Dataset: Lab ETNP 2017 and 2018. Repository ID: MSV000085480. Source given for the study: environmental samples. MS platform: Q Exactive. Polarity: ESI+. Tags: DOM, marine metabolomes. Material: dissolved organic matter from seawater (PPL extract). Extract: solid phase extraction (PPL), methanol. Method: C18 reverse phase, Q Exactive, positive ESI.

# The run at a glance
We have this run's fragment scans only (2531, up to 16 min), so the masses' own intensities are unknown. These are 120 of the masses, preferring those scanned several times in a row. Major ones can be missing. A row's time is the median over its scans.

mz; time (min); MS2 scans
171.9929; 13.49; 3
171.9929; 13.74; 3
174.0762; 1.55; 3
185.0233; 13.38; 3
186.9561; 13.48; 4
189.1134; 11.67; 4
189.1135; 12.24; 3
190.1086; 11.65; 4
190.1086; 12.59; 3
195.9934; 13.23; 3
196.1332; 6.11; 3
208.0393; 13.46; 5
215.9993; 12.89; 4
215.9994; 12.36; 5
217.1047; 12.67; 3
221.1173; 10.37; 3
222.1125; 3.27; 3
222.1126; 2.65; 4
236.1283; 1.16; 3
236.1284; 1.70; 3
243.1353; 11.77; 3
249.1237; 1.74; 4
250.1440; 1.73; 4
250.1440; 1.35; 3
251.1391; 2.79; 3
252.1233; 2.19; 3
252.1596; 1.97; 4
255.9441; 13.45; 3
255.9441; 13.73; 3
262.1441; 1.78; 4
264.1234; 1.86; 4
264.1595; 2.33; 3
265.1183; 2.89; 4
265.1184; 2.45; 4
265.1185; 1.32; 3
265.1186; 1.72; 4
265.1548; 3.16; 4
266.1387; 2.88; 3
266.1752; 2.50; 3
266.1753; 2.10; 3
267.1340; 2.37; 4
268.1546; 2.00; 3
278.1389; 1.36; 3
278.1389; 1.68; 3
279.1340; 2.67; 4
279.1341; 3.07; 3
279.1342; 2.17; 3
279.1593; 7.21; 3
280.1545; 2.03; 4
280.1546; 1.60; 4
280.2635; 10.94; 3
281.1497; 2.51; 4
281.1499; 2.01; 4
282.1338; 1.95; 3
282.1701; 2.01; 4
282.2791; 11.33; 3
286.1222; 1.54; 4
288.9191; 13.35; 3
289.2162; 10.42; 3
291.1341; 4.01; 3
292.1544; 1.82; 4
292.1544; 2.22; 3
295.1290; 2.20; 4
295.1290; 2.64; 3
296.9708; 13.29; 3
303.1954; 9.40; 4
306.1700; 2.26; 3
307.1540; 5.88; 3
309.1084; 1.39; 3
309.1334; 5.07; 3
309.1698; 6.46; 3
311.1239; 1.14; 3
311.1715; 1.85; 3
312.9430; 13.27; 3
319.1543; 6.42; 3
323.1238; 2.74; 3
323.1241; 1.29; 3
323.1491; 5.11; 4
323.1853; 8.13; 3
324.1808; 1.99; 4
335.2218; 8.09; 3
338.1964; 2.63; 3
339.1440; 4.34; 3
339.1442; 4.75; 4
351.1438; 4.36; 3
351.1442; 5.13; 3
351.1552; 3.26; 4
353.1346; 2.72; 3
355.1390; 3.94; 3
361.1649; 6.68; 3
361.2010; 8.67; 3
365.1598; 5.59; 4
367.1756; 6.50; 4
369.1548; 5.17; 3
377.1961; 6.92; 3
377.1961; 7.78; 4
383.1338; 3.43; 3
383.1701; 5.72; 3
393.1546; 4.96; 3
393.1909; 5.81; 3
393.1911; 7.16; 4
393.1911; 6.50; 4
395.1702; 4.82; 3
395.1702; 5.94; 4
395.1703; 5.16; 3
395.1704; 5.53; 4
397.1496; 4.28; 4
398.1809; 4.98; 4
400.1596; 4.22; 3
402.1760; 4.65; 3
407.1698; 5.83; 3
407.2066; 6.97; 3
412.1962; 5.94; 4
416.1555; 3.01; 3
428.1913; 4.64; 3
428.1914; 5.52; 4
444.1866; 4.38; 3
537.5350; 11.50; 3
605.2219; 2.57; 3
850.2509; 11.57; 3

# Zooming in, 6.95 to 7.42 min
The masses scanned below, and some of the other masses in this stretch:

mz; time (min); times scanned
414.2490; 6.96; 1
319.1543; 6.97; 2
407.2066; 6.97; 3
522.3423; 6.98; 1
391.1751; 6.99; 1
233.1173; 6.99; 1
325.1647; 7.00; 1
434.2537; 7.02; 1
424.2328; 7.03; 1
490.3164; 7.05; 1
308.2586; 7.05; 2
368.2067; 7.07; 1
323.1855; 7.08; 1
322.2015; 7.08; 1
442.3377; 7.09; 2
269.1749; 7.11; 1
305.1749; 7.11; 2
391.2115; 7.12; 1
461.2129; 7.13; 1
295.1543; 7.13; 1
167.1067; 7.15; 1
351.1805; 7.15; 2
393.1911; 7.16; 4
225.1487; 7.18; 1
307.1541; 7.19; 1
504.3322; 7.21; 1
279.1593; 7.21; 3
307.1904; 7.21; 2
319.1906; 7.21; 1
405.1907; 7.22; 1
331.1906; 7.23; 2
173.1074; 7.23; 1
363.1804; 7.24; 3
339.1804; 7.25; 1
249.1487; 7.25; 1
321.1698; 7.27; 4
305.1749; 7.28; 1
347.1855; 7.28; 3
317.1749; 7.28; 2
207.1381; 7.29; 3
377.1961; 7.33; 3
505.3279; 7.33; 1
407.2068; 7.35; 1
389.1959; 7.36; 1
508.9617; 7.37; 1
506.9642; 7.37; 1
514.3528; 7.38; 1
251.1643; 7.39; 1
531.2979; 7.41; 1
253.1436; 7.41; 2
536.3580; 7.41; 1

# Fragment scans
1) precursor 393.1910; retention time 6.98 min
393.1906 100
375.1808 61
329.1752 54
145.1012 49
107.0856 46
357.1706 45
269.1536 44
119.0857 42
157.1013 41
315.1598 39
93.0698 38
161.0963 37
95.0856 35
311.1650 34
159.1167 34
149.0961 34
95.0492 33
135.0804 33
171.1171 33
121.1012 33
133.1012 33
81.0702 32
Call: Likely formula C21H28O7 ([M+H]+, ion C21H29O7+). Confidence 0.88.
Peaks:
- 81.0702 = C6H9+
- 93.0698 = C7H9+
- 95.0492 = C6H7O+
- 95.0856 = C7H11+
- 107.0856 = C8H11+
- 119.0857 = C9H11+
- 149.0961 = C10H13O+
- 157.1013 = C12H13+
- 159.1167 = C12H15+
- 161.0963 = C11H13O+
- 171.1171 = C13H15+
- 269.1536 = C18H21O2+
- 311.1650 = C20H23O3+
- 315.1598 = C19H23O4+ (C2H6O3 lost)
- 329.1752 = C20H25O4+ (CH2O2 + H2O lost)
- 357.1706 = C21H25O5+ (2 H2O lost)
- 375.1808 = C21H27O6+ (H2O lost)
- 393.1906 = C21H29O7+ (precursor)

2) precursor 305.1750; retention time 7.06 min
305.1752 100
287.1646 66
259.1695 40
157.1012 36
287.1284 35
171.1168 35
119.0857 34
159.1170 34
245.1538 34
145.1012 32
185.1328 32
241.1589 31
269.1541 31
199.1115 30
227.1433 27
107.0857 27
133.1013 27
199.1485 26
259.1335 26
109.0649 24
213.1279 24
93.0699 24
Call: Ion formula C18H25O4+; adduct and structure open. Confidence 1.00.
Peaks:
- 93.0699 = C7H9+
- 107.0857 = C8H11+
- 109.0649 = C7H9O+
- 119.0857 = C9H11+
- 157.1012 = C12H13+
- 159.1170 = C12H15+
- 171.1168 = C13H15+
- 185.1328 = C14H17+
- 199.1115 = C14H15O+
- 199.1485 = C15H19+
- 213.1279 = C15H17O+ (C3H8O3 lost)
- 227.1433 = C16H19O+ (C2H6O3 lost)
- 241.1589 = C17H21O+ (CH2O2 + H2O lost)
- 245.1538 = C16H21O2+ (C2H4O2 lost)
- 259.1335 = C16H19O3+ (C2H6O lost)
- 259.1695 = C17H23O2+ (CH2O2 lost)
- 269.1541 = C18H21O2+ (2 H2O lost)
- 287.1646 = C18H23O3+ (H2O lost)
- 305.1752 = C18H25O4+ (precursor)

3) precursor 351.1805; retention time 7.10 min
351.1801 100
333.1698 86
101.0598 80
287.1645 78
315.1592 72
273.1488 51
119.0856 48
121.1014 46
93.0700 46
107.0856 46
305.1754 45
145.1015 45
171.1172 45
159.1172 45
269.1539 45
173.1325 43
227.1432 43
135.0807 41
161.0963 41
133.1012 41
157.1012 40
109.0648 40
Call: Ion formula C19H27O6+; adduct and structure open. Confidence 1.00.
Peaks:
- 93.0700 = C7H9+
- 101.0598 = C5H9O2+
- 107.0856 = C8H11+
- 109.0648 = C7H9O+
- 119.0856 = C9H11+
- 157.1012 = C12H13+
- 159.1172 = C12H15+
- 161.0963 = C11H13O+
- 171.1172 = C13H15+
- 173.1325 = C13H17+
- 227.1432 = C16H19O+
- 269.1539 = C18H21O2+
- 273.1488 = C17H21O3+ (C2H6O3 lost)
- 287.1645 = C18H23O3+ (CH2O2 + H2O lost)
- 305.1754 = C18H25O4+ (CH2O2 lost)
- 315.1592 = C19H23O4+ (2 H2O lost)
- 333.1698 = C19H25O5+ (H2O lost)
- 351.1801 = C19H27O6+ (precursor)

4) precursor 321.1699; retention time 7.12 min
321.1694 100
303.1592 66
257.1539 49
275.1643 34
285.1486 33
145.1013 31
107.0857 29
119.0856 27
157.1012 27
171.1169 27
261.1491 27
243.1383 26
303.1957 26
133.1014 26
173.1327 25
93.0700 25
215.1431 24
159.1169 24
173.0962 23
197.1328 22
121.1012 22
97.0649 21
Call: Likely formula C18H24O5 ([M+H]+, ion C18H25O5+). Confidence 0.90.
Peaks:
- 93.0700 = C7H9+
- 97.0649 = C6H9O+
- 107.0857 = C8H11+
- 119.0856 = C9H11+
- 157.1012 = C12H13+
- 159.1169 = C12H15+
- 171.1169 = C13H15+
- 173.0962 = C12H13O+
- 173.1327 = C13H17+
- 197.1328 = C15H17+
- 215.1431 = C15H19O+
- 243.1383 = C16H19O2+ (C2H6O3 lost)
- 257.1539 = C17H21O2+ (CH2O2 + H2O lost)
- 261.1491 = C16H21O3+ (C2H4O2 lost)
- 275.1643 = C17H23O3+ (CH2O2 lost)
- 285.1486 = C18H21O3+ (2 H2O lost)
- 303.1592 = C18H23O4+ (H2O lost)
- 321.1694 = C18H25O5+ (precursor)

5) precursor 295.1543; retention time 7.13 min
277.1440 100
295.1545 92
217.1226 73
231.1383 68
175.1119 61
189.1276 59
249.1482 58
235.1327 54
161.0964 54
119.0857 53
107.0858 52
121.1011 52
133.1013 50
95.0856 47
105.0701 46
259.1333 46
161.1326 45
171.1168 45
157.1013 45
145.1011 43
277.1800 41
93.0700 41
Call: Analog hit: 6,7-bis(hydroxymethyl)-4,9a-dimethyl-2,7,8,9-tetrahydro-1H-benzo[7]annulen-3-one | CC1=C2C=C(CO)C(CO)CCC2(C)CCC1=O | [M+H]+ | delta +43.9898 | +CO2. Formula C16H22O5, [M+H]+. The formula is firmer than the structure.
Peaks:
- 93.0700 = C7H9+
- 95.0856 = C7H11+
- 105.0701 = C8H9+
- 107.0858 = C8H11+
- 119.0857 = C9H11+
- 157.1013 = C12H13+
- 161.0964 = C11H13O+
- 161.1326 = C12H17+
- 171.1168 = C13H15+
- 175.1119 = C12H15O+
- 189.1276 = C13H17O+
- 217.1226 = C14H17O2+ (C2H6O3 lost)
- 231.1383 = C15H19O2+ (CH2O2 + H2O lost)
- 235.1327 = C14H19O3+ (C2H4O2 lost)
- 249.1482 = C15H21O3+ (CH2O2 lost)
- 259.1333 = C16H19O3+ (2 H2O lost)
- 277.1440 = C16H21O4+ (H2O lost)
- 295.1545 = C16H23O5+ (precursor)

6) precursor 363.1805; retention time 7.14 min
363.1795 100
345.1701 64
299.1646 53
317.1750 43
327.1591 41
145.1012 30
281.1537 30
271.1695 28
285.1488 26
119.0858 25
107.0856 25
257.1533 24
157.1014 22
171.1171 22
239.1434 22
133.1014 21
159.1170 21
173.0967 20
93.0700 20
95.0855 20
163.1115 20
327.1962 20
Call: Likely formula C20H26O6 ([M+H]+, ion C20H27O6+). Confidence 0.91.
Peaks:
- 93.0700 = C7H9+
- 95.0855 = C7H11+
- 107.0856 = C8H11+
- 119.0858 = C9H11+
- 157.1014 = C12H13+
- 159.1170 = C12H15+
- 163.1115 = C11H15O+
- 171.1171 = C13H15+
- 173.0967 = C12H13O+
- 239.1434 = C17H19O+
- 257.1533 = C17H21O2+
- 271.1695 = C18H23O2+ (C2H4O4 lost)
- 281.1537 = C19H21O2+
- 285.1488 = C18H21O3+ (C2H6O3 lost)
- 299.1646 = C19H23O3+ (CH2O2 + H2O lost)
- 317.1750 = C19H25O4+ (CH2O2 lost)
- 327.1591 = C20H23O4+ (2 H2O lost)
- 345.1701 = C20H25O5+ (H2O lost)
- 363.1795 = C20H27O6+ (precursor)

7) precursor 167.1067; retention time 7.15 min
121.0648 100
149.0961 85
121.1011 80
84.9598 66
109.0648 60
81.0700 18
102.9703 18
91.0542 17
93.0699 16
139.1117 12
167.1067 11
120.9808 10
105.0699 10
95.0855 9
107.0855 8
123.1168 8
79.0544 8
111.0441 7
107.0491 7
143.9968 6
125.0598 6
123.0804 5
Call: Ion formula C10H15O2+; adduct and structure open. Confidence 1.00.
Peaks:
- 79.0544 = C6H7+ (C4H8O2 lost)
- 81.0700 = C6H9+ (C4H6O2 lost)
- 91.0542 = C7H7+ (C3H8O2 lost)
- 93.0699 = C7H9+ (C3H6O2 lost)
- 95.0855 = C7H11+ (C3H4O2 lost)
- 105.0699 = C8H9+ (C2H6O2 lost)
- 107.0491 = C7H7O+ (C3H8O lost)
- 107.0855 = C8H11+ (C2H4O2 lost)
- 109.0648 = C7H9O+ (C3H6O lost)
- 111.0441 = C6H7O2+ (C4H8 lost)
- 121.0648 = C8H9O+ (C2H6O lost)
- 123.1168 = C9H15+ (CO2 lost)
- 125.0598 = C7H9O2+ (C3H6 lost)
- 139.1117 = C9H15O+ (CO lost)
- 149.0961 = C10H13O+ (H2O lost)
- 167.1067 = C10H15O2+ (precursor)

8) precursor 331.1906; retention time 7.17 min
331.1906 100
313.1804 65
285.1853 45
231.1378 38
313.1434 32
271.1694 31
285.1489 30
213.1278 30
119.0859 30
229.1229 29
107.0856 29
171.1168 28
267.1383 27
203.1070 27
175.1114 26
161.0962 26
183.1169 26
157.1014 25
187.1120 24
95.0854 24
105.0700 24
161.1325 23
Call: Ion formula C20H27O4+; adduct and structure open. Confidence 0.99.
Peaks:
- 95.0854 = C7H11+
- 105.0700 = C8H9+
- 107.0856 = C8H11+
- 119.0859 = C9H11+
- 157.1014 = C12H13+
- 161.0962 = C11H13O+
- 161.1325 = C12H17+
- 171.1168 = C13H15+
- 175.1114 = C12H15O+
- 183.1169 = C14H15+
- 187.1120 = C13H15O+
- 203.1070 = C13H15O2+
- 213.1278 = C15H17O+
- 229.1229 = C15H17O2+
- 231.1378 = C15H19O2+
- 267.1383 = C18H19O2+
- 271.1694 = C18H23O2+ (C2H4O2 lost)
- 285.1489 = C18H21O3+ (C2H6O lost)
- 285.1853 = C19H25O2+ (CH2O2 lost)
- 313.1804 = C20H25O3+ (H2O lost)
- 331.1906 = C20H27O4+ (precursor)

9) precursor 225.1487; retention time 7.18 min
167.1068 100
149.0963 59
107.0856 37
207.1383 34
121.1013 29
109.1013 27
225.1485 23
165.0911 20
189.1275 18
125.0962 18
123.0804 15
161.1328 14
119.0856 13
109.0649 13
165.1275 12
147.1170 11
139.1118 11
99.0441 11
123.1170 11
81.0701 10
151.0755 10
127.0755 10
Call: Likely formula C13H20O3 ([M+H]+, ion C13H21O3+). Confidence 0.83.
Peaks:
- 81.0701 = C6H9+
- 99.0441 = C5H7O2+
- 107.0856 = C8H11+
- 109.0649 = C7H9O+
- 109.1013 = C8H13+
- 119.0856 = C9H11+
- 123.1170 = C9H15+
- 125.0962 = C8H13O+
- 127.0755 = C7H11O2+ (C6H10O lost)
- 139.1118 = C9H15O+ (C4H6O2 lost)
- 147.1170 = C11H15+ (C2H6O3 lost)
- 149.0963 = C10H13O+ (C3H8O2 lost)
- 151.0755 = C9H11O2+ (C4H10O lost)
- 161.1328 = C12H17+ (CH2O2 + H2O lost)
- 165.0911 = C10H13O2+ (C3H8O lost)
- 165.1275 = C11H17O+ (C2H4O2 lost)
- 167.1068 = C10H15O2+ (C3H6O lost)
- 189.1275 = C13H17O+ (2 H2O lost)
- 207.1383 = C13H19O2+ (H2O lost)
- 225.1485 = C13H21O3+ (precursor)

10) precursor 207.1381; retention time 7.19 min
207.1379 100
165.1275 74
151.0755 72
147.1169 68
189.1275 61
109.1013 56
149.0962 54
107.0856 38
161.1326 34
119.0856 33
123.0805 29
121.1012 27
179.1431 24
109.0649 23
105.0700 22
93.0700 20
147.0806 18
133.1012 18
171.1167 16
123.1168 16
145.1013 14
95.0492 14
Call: Ion formula C13H19O2+; adduct and structure open. Confidence 1.00.
Peaks:
- 93.0700 = C7H9+
- 95.0492 = C6H7O+
- 105.0700 = C8H9+
- 107.0856 = C8H11+
- 109.0649 = C7H9O+ (C6H10O lost)
- 109.1013 = C8H13+ (C5H6O2 lost)
- 119.0856 = C9H11+ (C4H8O2 lost)
- 123.1168 = C9H15+ (C4H4O2 lost)
- 147.0806 = C10H11O+ (C3H8O lost)
- 147.1169 = C11H15+ (C2H4O2 lost)
- 149.0962 = C10H13O+ (C3H6O lost)
- 151.0755 = C9H11O2+ (C4H8 lost)
- 161.1326 = C12H17+ (CH2O2 lost)
- 165.1275 = C11H17O+ (C2H2O lost)
- 171.1167 = C13H15+ (2 H2O lost)
- 179.1431 = C12H19O+ (CO lost)
- 189.1275 = C13H17O+ (H2O lost)
- 207.1379 = C13H19O2+ (precursor)

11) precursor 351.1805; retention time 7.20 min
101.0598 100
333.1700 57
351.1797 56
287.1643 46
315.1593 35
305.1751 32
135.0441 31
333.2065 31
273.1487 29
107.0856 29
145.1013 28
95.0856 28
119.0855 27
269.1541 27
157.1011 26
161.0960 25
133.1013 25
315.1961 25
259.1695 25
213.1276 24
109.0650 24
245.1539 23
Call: Likely formula C19H26O6 ([M+H]+, ion C19H27O6+). Confidence 0.88.
Peaks:
- 95.0856 = C7H11+
- 101.0598 = C5H9O2+
- 107.0856 = C8H11+
- 109.0650 = C7H9O+
- 119.0855 = C9H11+
- 135.0441 = C8H7O2+
- 157.1011 = C12H13+
- 161.0960 = C11H13O+
- 213.1276 = C15H17O+
- 245.1539 = C16H21O2+
- 259.1695 = C17H23O2+ (C2H4O4 lost)
- 269.1541 = C18H21O2+
- 273.1487 = C17H21O3+ (C2H6O3 lost)
- 287.1643 = C18H23O3+ (CH2O2 + H2O lost)
- 305.1751 = C18H25O4+ (CH2O2 lost)
- 315.1593 = C19H23O4+ (2 H2O lost)
- 333.1700 = C19H25O5+ (H2O lost)
- 351.1797 = C19H27O6+ (precursor)

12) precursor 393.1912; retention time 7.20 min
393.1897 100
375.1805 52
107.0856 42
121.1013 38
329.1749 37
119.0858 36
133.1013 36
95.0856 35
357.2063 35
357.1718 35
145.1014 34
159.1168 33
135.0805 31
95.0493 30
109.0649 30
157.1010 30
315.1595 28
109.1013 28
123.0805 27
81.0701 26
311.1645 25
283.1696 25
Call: Likely formula C21H28O7 ([M+H]+, ion C21H29O7+). Confidence 0.89.
Peaks:
- 81.0701 = C6H9+
- 95.0493 = C6H7O+
- 95.0856 = C7H11+
- 107.0856 = C8H11+
- 109.0649 = C7H9O+
- 109.1013 = C8H13+
- 119.0858 = C9H11+
- 157.1010 = C12H13+
- 159.1168 = C12H15+
- 283.1696 = C19H23O2+
- 311.1645 = C20H23O3+
- 315.1595 = C19H23O4+ (C2H6O3 lost)
- 329.1749 = C20H25O4+ (CH2O2 + H2O lost)
- 375.1805 = C21H27O6+ (H2O lost)
- 393.1897 = C21H29O7+ (precursor)

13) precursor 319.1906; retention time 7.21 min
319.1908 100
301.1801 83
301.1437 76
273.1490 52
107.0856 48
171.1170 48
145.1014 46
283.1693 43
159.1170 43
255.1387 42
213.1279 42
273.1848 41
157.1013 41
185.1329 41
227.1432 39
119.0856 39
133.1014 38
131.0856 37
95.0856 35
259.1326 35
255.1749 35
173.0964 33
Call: Ion formula C19H27O4+; adduct and structure open. Confidence 1.00.
Peaks:
- 95.0856 = C7H11+
- 107.0856 = C8H11+
- 119.0856 = C9H11+
- 131.0856 = C10H11+
- 157.1013 = C12H13+
- 159.1170 = C12H15+
- 171.1170 = C13H15+
- 173.0964 = C12H13O+
- 185.1329 = C14H17+
- 213.1279 = C15H17O+
- 227.1432 = C16H19O+ (C3H8O3 lost)
- 255.1387 = C17H19O2+
- 255.1749 = C18H23O+ (CH2O2 + H2O lost)
- 259.1326 = C16H19O3+ (C3H8O lost)
- 273.1490 = C17H21O3+ (C2H6O lost)
- 273.1848 = C18H25O2+ (CH2O2 lost)
- 283.1693 = C19H23O2+ (2 H2O lost)
- 301.1801 = C19H25O3+ (H2O lost)
- 319.1908 = C19H27O4+ (precursor)

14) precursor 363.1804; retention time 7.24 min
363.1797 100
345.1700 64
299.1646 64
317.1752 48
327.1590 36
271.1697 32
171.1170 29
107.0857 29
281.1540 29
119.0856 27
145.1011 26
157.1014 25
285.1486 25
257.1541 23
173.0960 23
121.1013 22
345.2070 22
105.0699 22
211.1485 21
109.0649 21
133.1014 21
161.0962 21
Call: Likely formula C20H26O6 ([M+H]+, ion C20H27O6+). Confidence 0.92.
Peaks:
- 105.0699 = C8H9+
- 107.0857 = C8H11+
- 109.0649 = C7H9O+
- 119.0856 = C9H11+
- 157.1014 = C12H13+
- 161.0962 = C11H13O+
- 171.1170 = C13H15+
- 173.0960 = C12H13O+
- 211.1485 = C16H19+
- 257.1541 = C17H21O2+
- 271.1697 = C18H23O2+ (C2H4O4 lost)
- 281.1540 = C19H21O2+
- 285.1486 = C18H21O3+ (C2H6O3 lost)
- 299.1646 = C19H23O3+ (CH2O2 + H2O lost)
- 317.1752 = C19H25O4+ (CH2O2 lost)
- 327.1590 = C20H23O4+ (2 H2O lost)
- 345.1700 = C20H25O5+ (H2O lost)
- 363.1797 = C20H27O6+ (precursor)

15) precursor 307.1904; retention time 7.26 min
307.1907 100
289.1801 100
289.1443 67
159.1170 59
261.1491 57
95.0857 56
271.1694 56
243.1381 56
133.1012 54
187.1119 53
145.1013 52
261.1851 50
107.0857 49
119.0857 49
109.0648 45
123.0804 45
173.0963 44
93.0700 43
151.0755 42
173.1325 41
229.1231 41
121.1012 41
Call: Ion formula C18H27O4+; adduct and structure open. Confidence 1.00.
Peaks:
- 93.0700 = C7H9+
- 95.0857 = C7H11+
- 107.0857 = C8H11+
- 109.0648 = C7H9O+
- 119.0857 = C9H11+
- 151.0755 = C9H11O2+
- 159.1170 = C12H15+
- 173.0963 = C12H13O+
- 173.1325 = C13H17+
- 187.1119 = C13H15O+
- 229.1231 = C15H17O2+
- 243.1381 = C16H19O2+
- 261.1491 = C16H21O3+ (C2H6O lost)
- 261.1851 = C17H25O2+ (CH2O2 lost)
- 271.1694 = C18H23O2+ (2 H2O lost)
- 289.1801 = C18H25O3+ (H2O lost)
- 307.1907 = C18H27O4+ (precursor)

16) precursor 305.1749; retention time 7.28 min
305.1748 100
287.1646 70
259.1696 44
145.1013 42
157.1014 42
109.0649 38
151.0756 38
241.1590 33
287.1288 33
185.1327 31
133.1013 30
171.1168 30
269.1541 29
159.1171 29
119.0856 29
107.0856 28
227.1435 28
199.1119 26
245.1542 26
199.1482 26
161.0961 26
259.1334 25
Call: Ion formula C18H25O4+; adduct and structure open. Confidence 1.00.
Peaks:
- 107.0856 = C8H11+
- 109.0649 = C7H9O+
- 119.0856 = C9H11+
- 151.0756 = C9H11O2+
- 157.1014 = C12H13+
- 159.1171 = C12H15+
- 161.0961 = C11H13O+
- 171.1168 = C13H15+
- 185.1327 = C14H17+
- 199.1119 = C14H15O+
- 199.1482 = C15H19+
- 227.1435 = C16H19O+ (C2H6O3 lost)
- 241.1590 = C17H21O+ (CH2O2 + H2O lost)
- 245.1542 = C16H21O2+ (C2H4O2 lost)
- 259.1334 = C16H19O3+ (C2H6O lost)
- 259.1696 = C17H23O2+ (CH2O2 lost)
- 269.1541 = C18H21O2+ (2 H2O lost)
- 287.1646 = C18H23O3+ (H2O lost)
- 305.1748 = C18H25O4+ (precursor)

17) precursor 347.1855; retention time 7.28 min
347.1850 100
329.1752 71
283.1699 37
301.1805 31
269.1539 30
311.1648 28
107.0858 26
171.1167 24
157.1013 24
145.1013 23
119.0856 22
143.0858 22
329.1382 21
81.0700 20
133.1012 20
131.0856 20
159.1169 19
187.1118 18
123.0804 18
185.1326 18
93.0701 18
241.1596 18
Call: Ion formula C20H27O5+; adduct and structure open. Confidence 1.00.
Peaks:
- 81.0700 = C6H9+
- 93.0701 = C7H9+
- 107.0858 = C8H11+
- 119.0856 = C9H11+
- 131.0856 = C10H11+
- 143.0858 = C11H11+
- 157.1013 = C12H13+
- 159.1169 = C12H15+
- 171.1167 = C13H15+
- 185.1326 = C14H17+
- 187.1118 = C13H15O+
- 241.1596 = C17H21O+
- 269.1539 = C18H21O2+ (C2H6O3 lost)
- 283.1699 = C19H23O2+ (CH2O2 + H2O lost)
- 301.1805 = C19H25O3+ (CH2O2 lost)
- 311.1648 = C20H23O3+ (2 H2O lost)
- 329.1752 = C20H25O4+ (H2O lost)
- 347.1850 = C20H27O5+ (precursor)

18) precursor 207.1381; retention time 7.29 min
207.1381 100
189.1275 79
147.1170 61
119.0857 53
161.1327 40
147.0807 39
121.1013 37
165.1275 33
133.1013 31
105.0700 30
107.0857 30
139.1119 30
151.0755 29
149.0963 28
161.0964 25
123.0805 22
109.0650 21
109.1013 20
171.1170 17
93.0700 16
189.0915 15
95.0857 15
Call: Ion formula C13H19O2+; adduct and structure open. Confidence 1.00.
Peaks:
- 93.0700 = C7H9+
- 95.0857 = C7H11+
- 105.0700 = C8H9+
- 107.0857 = C8H11+
- 109.0650 = C7H9O+ (C6H10O lost)
- 109.1013 = C8H13+ (C5H6O2 lost)
- 119.0857 = C9H11+ (C4H8O2 lost)
- 139.1119 = C9H15O+ (C4H4O lost)
- 147.0807 = C10H11O+ (C3H8O lost)
- 147.1170 = C11H15+ (C2H4O2 lost)
- 149.0963 = C10H13O+ (C3H6O lost)
- 151.0755 = C9H11O2+ (C4H8 lost)
- 161.0964 = C11H13O+ (C2H6O lost)
- 161.1327 = C12H17+ (CH2O2 lost)
- 165.1275 = C11H17O+ (C2H2O lost)
- 171.1170 = C13H15+ (2 H2O lost)
- 189.1275 = C13H17O+ (H2O lost)
- 207.1381 = C13H19O2+ (precursor)

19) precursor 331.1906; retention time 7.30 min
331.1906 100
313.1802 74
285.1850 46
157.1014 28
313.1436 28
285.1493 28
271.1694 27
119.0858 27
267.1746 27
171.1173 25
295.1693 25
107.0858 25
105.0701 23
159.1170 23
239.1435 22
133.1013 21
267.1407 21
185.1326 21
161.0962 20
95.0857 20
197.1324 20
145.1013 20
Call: Ion formula C20H27O4+; adduct and structure open. Confidence 1.00.
Peaks:
- 95.0857 = C7H11+
- 105.0701 = C8H9+
- 107.0858 = C8H11+
- 119.0858 = C9H11+
- 157.1014 = C12H13+
- 159.1170 = C12H15+
- 161.0962 = C11H13O+
- 171.1173 = C13H15+
- 185.1326 = C14H17+
- 197.1324 = C15H17+
- 239.1435 = C17H19O+ (C3H8O3 lost)
- 267.1746 = C19H23O+ (CH2O2 + H2O lost)
- 271.1694 = C18H23O2+ (C2H4O2 lost)
- 285.1493 = C18H21O3+ (C2H6O lost)
- 285.1850 = C19H25O2+ (CH2O2 lost)
- 295.1693 = C20H23O2+ (2 H2O lost)
- 313.1802 = C20H25O3+ (H2O lost)
- 331.1906 = C20H27O4+ (precursor)

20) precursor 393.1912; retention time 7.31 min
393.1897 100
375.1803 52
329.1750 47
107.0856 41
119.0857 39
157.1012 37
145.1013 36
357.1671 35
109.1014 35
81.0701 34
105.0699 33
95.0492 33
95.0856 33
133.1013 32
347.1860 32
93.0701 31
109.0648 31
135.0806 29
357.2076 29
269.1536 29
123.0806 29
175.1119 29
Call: Likely formula C21H28O7 ([M+H]+, ion C21H29O7+). Confidence 0.87.
Peaks:
- 81.0701 = C6H9+
- 93.0701 = C7H9+
- 95.0492 = C6H7O+
- 95.0856 = C7H11+
- 105.0699 = C8H9+
- 107.0856 = C8H11+
- 109.0648 = C7H9O+
- 109.1014 = C8H13+
- 119.0857 = C9H11+
- 157.1012 = C12H13+
- 175.1119 = C12H15O+
- 269.1536 = C18H21O2+
- 329.1750 = C20H25O4+ (CH2O2 + H2O lost)
- 347.1860 = C20H27O5+ (CH2O2 lost)
- 375.1803 = C21H27O6+ (H2O lost)
- 393.1897 = C21H29O7+ (precursor)

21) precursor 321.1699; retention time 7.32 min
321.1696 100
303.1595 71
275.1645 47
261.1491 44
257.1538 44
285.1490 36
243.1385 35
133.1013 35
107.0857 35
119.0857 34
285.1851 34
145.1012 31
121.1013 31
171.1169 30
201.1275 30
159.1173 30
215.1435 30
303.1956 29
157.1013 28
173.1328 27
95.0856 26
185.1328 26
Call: Likely formula C18H24O5 ([M+H]+, ion C18H25O5+). Confidence 0.90.
Peaks:
- 95.0856 = C7H11+
- 107.0857 = C8H11+
- 119.0857 = C9H11+
- 157.1013 = C12H13+
- 159.1173 = C12H15+
- 171.1169 = C13H15+
- 173.1328 = C13H17+
- 185.1328 = C14H17+
- 201.1275 = C14H17O+
- 215.1435 = C15H19O+
- 243.1385 = C16H19O2+ (C2H6O3 lost)
- 257.1538 = C17H21O2+ (CH2O2 + H2O lost)
- 261.1491 = C16H21O3+ (C2H4O2 lost)
- 275.1645 = C17H23O3+ (CH2O2 lost)
- 285.1490 = C18H21O3+ (2 H2O lost)
- 303.1595 = C18H23O4+ (H2O lost)
- 321.1696 = C18H25O5+ (precursor)

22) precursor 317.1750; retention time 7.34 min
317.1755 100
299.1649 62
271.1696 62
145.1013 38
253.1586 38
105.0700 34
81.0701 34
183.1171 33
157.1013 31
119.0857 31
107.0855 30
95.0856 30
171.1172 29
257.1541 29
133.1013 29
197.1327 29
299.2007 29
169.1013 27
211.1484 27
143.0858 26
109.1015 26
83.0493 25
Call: Ion formula C19H25O4+; adduct and structure open. Confidence 1.00.
Peaks:
- 81.0701 = C6H9+
- 83.0493 = C5H7O+
- 95.0856 = C7H11+
- 105.0700 = C8H9+
- 107.0855 = C8H11+
- 109.1015 = C8H13+
- 119.0857 = C9H11+
- 143.0858 = C11H11+
- 157.1013 = C12H13+
- 169.1013 = C13H13+
- 171.1172 = C13H15+
- 183.1171 = C14H15+
- 197.1327 = C15H17+
- 211.1484 = C16H19+
- 253.1586 = C18H21O+ (CH2O2 + H2O lost)
- 257.1541 = C17H21O2+ (C2H4O2 lost)
- 271.1696 = C18H23O2+ (CH2O2 lost)
- 299.1649 = C19H23O3+ (H2O lost)
- 317.1755 = C19H25O4+ (precursor)

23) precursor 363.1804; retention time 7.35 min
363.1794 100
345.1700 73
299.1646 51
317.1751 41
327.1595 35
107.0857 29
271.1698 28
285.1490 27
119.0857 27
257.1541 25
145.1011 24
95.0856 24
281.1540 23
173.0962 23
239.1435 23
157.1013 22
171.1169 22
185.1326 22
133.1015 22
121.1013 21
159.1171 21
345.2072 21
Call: Likely formula C20H26O6 ([M+H]+, ion C20H27O6+). Confidence 0.92.
Peaks:
- 95.0856 = C7H11+
- 107.0857 = C8H11+
- 119.0857 = C9H11+
- 157.1013 = C12H13+
- 159.1171 = C12H15+
- 171.1169 = C13H15+
- 173.0962 = C12H13O+
- 185.1326 = C14H17+
- 239.1435 = C17H19O+
- 257.1541 = C17H21O2+
- 271.1698 = C18H23O2+ (C2H4O4 lost)
- 281.1540 = C19H21O2+
- 285.1490 = C18H21O3+ (C2H6O3 lost)
- 299.1646 = C19H23O3+ (CH2O2 + H2O lost)
- 317.1751 = C19H25O4+ (CH2O2 lost)
- 327.1595 = C20H23O4+ (2 H2O lost)
- 345.1700 = C20H25O5+ (H2O lost)
- 363.1794 = C20H27O6+ (precursor)

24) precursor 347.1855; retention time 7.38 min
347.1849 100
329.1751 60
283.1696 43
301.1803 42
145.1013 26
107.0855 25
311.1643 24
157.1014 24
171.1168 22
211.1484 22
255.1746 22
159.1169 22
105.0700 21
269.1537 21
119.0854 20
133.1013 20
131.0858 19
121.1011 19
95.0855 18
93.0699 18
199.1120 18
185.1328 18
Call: Ion formula C20H27O5+; adduct and structure open. Confidence 1.00.
Peaks:
- 93.0699 = C7H9+
- 95.0855 = C7H11+
- 105.0700 = C8H9+
- 107.0855 = C8H11+
- 119.0854 = C9H11+
- 131.0858 = C10H11+
- 157.1014 = C12H13+
- 159.1169 = C12H15+
- 171.1168 = C13H15+
- 185.1328 = C14H17+
- 199.1120 = C14H15O+
- 211.1484 = C16H19+
- 255.1746 = C18H23O+ (C2H4O4 lost)
- 269.1537 = C18H21O2+ (C2H6O3 lost)
- 283.1696 = C19H23O2+ (CH2O2 + H2O lost)
- 301.1803 = C19H25O3+ (CH2O2 lost)
- 311.1643 = C20H23O3+ (2 H2O lost)
- 329.1751 = C20H25O4+ (H2O lost)
- 347.1849 = C20H27O5+ (precursor)

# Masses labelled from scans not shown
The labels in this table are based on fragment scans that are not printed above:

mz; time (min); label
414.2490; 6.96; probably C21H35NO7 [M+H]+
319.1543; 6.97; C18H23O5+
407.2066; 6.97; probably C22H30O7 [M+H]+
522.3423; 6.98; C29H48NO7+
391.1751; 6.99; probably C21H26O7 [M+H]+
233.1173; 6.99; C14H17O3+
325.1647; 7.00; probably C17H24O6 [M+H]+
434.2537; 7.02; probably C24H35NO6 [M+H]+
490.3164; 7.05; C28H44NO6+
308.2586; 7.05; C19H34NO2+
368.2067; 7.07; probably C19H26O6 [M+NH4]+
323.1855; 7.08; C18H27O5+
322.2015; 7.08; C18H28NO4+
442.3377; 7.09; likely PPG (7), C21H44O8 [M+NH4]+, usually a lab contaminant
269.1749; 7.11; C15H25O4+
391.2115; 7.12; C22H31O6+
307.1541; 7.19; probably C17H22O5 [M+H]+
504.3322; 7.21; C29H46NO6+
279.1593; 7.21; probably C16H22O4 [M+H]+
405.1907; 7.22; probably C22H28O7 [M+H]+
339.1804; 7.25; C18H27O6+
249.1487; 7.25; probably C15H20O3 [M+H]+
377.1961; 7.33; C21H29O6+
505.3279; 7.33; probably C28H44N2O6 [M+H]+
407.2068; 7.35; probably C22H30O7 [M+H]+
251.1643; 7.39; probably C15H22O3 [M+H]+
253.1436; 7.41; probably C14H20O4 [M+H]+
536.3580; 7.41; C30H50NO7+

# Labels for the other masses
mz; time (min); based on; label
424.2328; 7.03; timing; probably [M+NH4]+ of the molecule that gives 407.2066 (C22H30O7)
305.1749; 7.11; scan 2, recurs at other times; C18H25O4+ (perhaps background, or a peak's tail)
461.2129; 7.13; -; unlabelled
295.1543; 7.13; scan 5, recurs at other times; probably C16H22O5 [M+H]+ (perhaps background, or a peak's tail)
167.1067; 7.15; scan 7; C10H15O2+
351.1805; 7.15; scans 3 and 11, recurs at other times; probably C19H26O6 [M+H]+ (perhaps background, or a peak's tail)
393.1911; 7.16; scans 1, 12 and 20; probably C21H28O7 [M+H]+
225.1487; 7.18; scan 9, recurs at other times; probably C13H20O3 [M+H]+ (perhaps background, or a peak's tail)
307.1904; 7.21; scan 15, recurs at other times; C18H27O4+ (perhaps background, or a peak's tail)
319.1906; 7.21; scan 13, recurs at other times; C19H27O4+ (perhaps background, or a peak's tail)
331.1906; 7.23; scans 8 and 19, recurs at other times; C20H27O4+ (perhaps background, or a peak's tail)
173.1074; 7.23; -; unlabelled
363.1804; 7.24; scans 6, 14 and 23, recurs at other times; probably C20H26O6 [M+H]+ (perhaps background, or a peak's tail)
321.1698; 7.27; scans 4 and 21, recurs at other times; probably C18H24O5 [M+H]+ (perhaps background, or a peak's tail)
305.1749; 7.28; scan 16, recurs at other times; C18H25O4+ (perhaps background, or a peak's tail)
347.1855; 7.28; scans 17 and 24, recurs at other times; C20H27O5+ (perhaps background, or a peak's tail)
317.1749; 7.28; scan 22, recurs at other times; C19H25O4+ (perhaps background, or a peak's tail)
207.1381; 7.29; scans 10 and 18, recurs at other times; C13H19O2+ (perhaps background, or a peak's tail)
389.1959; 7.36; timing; probably [M+H-H2O]+ of the molecule that gives 407.2068 (C22H30O7)
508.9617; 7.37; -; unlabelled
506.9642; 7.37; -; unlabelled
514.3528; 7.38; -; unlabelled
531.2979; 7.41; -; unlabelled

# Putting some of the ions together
- At 6.97 min, 2 masses probably come from one molecule, C22H30O7: 407.2066 [M+H]+ and 424.2328 [M+NH4]+.
- At 7.35 min, 2 masses probably come from one molecule, C22H30O7: 407.2068 [M+H]+ and 389.1959 [M+H-H2O]+.